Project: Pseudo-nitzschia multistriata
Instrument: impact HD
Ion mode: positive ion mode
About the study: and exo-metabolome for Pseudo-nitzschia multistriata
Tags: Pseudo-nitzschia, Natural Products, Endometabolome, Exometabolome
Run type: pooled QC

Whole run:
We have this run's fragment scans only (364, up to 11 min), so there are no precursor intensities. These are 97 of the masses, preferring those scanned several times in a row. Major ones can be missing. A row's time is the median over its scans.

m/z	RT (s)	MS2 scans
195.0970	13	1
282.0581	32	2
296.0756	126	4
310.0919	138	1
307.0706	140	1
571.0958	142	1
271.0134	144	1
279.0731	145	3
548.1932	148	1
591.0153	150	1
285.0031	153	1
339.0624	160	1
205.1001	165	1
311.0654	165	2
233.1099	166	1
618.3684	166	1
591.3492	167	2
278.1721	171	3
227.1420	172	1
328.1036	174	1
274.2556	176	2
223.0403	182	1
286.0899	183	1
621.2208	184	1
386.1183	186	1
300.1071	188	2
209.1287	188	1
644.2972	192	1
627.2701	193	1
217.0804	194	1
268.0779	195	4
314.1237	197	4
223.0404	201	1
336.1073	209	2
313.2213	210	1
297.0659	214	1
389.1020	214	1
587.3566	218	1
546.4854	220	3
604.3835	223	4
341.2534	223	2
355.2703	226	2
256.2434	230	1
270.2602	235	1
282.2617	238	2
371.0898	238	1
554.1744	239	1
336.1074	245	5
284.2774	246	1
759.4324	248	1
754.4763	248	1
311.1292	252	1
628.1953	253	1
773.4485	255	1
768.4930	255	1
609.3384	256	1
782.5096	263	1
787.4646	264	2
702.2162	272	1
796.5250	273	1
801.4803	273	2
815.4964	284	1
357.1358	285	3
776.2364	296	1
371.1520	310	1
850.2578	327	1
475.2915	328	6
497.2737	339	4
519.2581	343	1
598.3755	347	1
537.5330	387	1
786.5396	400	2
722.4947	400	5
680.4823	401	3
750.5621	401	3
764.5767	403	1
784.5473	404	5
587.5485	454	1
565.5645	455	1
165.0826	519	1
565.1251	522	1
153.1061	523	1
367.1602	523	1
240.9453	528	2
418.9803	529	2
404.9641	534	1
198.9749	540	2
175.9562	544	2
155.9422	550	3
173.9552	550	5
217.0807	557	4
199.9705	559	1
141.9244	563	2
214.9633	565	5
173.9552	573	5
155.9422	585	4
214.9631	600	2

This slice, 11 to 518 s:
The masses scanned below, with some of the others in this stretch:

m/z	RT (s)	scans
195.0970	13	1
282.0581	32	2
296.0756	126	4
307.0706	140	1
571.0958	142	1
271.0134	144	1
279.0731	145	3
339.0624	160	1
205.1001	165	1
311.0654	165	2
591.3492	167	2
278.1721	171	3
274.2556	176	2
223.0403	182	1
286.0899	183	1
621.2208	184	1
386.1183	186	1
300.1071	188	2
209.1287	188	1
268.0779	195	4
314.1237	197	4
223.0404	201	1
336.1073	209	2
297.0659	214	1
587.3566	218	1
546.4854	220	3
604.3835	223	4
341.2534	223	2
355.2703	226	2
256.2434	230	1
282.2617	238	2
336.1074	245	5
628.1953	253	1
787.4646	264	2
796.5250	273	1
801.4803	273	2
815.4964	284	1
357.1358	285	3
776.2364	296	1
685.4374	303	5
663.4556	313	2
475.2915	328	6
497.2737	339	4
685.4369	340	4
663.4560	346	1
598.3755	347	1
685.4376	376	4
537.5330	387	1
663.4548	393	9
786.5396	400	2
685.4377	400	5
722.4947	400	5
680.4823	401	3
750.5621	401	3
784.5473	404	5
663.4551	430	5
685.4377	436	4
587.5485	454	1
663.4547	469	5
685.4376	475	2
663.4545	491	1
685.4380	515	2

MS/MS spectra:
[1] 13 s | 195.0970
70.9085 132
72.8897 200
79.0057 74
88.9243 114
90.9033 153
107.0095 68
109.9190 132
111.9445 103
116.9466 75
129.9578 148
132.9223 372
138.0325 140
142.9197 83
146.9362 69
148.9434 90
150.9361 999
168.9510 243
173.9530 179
Likely inorganic or metal-containing ion.

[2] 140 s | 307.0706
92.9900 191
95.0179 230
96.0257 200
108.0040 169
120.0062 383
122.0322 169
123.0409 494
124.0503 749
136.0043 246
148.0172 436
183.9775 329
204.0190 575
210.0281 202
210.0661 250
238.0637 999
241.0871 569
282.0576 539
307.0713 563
No confident formula. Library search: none.

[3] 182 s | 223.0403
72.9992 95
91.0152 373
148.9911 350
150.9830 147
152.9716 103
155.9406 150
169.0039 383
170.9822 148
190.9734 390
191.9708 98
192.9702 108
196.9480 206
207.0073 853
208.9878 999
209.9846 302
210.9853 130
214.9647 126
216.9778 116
Likely inorganic or metal-containing ion.

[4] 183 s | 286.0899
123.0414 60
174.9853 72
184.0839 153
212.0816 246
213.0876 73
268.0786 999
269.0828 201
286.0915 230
Losses from the precursor: H2O to 268.0786. Tentative formulas, best first: C10H17NNaO7+, score 0.33; C16H16NO2S+, score 0.19. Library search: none.

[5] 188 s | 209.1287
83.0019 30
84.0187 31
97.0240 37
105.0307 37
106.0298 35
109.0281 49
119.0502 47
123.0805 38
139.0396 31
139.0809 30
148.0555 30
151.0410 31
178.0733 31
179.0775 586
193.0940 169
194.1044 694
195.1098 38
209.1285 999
No confident formula. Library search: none.

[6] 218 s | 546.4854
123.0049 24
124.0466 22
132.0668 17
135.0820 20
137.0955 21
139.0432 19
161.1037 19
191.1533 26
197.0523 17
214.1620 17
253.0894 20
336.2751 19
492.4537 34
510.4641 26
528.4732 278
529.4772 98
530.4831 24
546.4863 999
Losses from the precursor: H2O to 528.4732, 3 H2O to 492.4537. No confident formula. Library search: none.

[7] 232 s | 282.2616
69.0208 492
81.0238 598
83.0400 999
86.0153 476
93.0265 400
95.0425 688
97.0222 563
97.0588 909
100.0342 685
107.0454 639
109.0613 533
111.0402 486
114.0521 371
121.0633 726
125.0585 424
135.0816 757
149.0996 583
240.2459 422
No confident formula. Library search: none.

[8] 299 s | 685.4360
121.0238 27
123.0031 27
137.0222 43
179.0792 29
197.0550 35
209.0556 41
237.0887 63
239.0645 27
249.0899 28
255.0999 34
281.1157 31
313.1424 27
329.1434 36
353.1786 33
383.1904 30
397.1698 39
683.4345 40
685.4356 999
Best ion formula, uncertain: C42H63NaO4P+. Another ion of the same compound would help confirm this.

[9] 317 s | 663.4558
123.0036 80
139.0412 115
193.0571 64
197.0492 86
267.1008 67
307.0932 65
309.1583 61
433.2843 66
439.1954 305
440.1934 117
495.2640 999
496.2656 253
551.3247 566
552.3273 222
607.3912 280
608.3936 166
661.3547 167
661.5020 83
Ion formula C42H64O4P+; adduct and structure open.

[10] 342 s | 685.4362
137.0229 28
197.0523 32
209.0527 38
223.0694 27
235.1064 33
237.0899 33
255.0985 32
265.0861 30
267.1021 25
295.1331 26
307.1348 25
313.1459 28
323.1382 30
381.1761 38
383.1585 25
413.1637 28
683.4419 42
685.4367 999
Best ion formula, uncertain: C42H63NaO4P+. Another ion of the same compound would help confirm this.

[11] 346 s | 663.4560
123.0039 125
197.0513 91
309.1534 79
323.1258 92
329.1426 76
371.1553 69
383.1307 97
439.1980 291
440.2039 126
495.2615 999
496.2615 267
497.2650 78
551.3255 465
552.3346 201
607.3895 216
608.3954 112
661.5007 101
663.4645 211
Best ion formula, uncertain: C42H64O4P+. This scan alone may not settle the call.

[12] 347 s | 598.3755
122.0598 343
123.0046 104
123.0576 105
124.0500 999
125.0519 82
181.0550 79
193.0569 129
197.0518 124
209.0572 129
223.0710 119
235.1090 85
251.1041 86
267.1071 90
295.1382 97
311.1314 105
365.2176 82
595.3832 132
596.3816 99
No confident formula. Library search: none.

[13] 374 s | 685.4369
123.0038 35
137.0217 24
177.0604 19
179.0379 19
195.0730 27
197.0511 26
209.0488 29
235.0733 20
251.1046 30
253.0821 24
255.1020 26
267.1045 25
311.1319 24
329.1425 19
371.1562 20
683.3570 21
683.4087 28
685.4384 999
Best ion formula, uncertain: C42H63NaO4P+. Another ion of the same compound would help confirm this.

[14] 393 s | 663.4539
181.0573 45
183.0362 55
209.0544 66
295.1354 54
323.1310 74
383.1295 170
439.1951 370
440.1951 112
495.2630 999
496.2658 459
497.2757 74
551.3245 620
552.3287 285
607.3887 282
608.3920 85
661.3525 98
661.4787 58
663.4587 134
Ion formula C42H64O4P+; adduct and structure open. This scan alone may not settle the call.

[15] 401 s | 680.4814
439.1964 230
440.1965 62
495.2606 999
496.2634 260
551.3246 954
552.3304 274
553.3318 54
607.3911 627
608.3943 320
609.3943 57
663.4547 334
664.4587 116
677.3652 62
Best ion formula, uncertain: C42H67NO4P+.

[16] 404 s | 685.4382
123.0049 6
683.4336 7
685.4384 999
Ion formula C42H63NaO4P+; adduct and structure open. Another ion of the same compound would help confirm this.

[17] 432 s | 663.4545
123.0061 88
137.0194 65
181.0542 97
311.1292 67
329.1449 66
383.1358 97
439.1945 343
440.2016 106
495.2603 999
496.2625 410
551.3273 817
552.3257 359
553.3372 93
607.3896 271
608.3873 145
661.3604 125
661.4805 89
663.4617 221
Ion formula C42H64O4P+; adduct and structure open. This scan alone may not settle the call. Some main peaks are unassigned, so the spectrum may be mixed.

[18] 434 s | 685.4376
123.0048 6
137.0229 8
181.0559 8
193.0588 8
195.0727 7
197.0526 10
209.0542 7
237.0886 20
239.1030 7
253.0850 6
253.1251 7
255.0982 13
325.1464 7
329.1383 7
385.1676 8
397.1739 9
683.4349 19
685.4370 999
Ion formula C42H63NaO4P+; adduct and structure open. Another ion of the same compound would help confirm this.

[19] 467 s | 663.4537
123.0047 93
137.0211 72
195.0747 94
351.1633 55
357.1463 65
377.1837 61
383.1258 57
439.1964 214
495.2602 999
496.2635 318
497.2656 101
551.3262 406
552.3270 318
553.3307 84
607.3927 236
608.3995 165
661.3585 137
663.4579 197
Ion formula C42H64O4P+; adduct and structure open. This scan alone may not settle the call. Some main peaks are unassigned, so the spectrum may be mixed.

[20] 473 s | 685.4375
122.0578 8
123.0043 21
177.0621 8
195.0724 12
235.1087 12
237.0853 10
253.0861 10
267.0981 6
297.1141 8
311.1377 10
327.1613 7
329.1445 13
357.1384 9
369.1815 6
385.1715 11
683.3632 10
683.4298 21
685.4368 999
Ion formula C42H63NaO4P+; adduct and structure open. Another ion of the same compound would help confirm this.

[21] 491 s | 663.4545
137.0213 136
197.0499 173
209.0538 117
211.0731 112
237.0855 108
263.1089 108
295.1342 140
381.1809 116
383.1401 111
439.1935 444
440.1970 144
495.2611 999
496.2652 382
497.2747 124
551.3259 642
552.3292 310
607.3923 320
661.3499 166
Likely formula C42H63O4P ([M+H]+, ion C42H64O4P+).

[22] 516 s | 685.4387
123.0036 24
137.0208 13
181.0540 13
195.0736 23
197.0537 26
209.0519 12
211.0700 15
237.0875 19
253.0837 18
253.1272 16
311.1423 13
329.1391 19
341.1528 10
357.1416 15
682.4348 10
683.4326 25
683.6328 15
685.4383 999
Ion formula C42H63NaO4P+; adduct and structure open. Another ion of the same compound would help confirm this.

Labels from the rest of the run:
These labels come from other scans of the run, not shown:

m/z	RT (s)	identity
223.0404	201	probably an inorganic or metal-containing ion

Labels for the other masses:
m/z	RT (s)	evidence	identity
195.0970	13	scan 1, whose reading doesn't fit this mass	unassigned
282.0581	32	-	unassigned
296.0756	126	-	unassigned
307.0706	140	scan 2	unassigned
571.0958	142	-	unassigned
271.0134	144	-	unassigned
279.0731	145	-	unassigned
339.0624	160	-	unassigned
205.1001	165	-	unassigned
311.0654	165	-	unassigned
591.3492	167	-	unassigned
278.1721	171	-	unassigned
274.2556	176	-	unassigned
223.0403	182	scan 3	probably an inorganic or metal-containing ion
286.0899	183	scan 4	unassigned
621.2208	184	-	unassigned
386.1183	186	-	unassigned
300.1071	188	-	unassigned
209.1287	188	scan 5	unassigned
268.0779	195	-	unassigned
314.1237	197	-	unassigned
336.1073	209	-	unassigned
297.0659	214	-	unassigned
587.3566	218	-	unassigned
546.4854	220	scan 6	unassigned
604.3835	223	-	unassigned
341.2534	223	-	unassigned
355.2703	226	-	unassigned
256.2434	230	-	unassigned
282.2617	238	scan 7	unassigned
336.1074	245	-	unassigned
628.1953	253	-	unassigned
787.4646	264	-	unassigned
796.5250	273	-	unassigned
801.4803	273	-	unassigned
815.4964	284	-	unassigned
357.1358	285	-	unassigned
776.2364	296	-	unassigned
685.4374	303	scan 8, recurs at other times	tentatively C42H63NaO4P+ (perhaps background, or a peak's tail)
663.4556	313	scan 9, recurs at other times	probably C42H64O4P+ (perhaps background, or a peak's tail)
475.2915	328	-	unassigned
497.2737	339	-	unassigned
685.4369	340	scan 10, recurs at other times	tentatively C42H63NaO4P+ (perhaps background, or a peak's tail)
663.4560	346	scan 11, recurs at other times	tentatively C42H64O4P+ (perhaps background, or a peak's tail)
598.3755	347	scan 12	unassigned
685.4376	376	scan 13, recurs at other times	tentatively C42H63NaO4P+ (perhaps background, or a peak's tail)
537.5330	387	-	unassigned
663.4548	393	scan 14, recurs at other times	probably C42H64O4P+ (perhaps background, or a peak's tail)
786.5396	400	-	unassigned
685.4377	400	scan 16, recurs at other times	probably C42H63NaO4P+ (perhaps background, or a peak's tail)
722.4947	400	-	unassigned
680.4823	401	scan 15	tentatively C42H67NO4P+
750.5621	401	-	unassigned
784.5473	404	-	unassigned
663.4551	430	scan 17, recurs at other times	probably C42H64O4P+ (the spectrum may be mixed) (perhaps background, or a peak's tail)
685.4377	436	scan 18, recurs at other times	probably C42H63NaO4P+ (perhaps background, or a peak's tail)
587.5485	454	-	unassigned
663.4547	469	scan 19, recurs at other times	probably C42H64O4P+ (the spectrum may be mixed) (perhaps background, or a peak's tail)
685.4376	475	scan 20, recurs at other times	probably C42H63NaO4P+ (perhaps background, or a peak's tail)
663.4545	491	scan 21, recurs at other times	probably C42H63O4P [M+H]+ (perhaps background, or a peak's tail)
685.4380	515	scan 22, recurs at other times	probably C42H63NaO4P+ (perhaps background, or a peak's tail)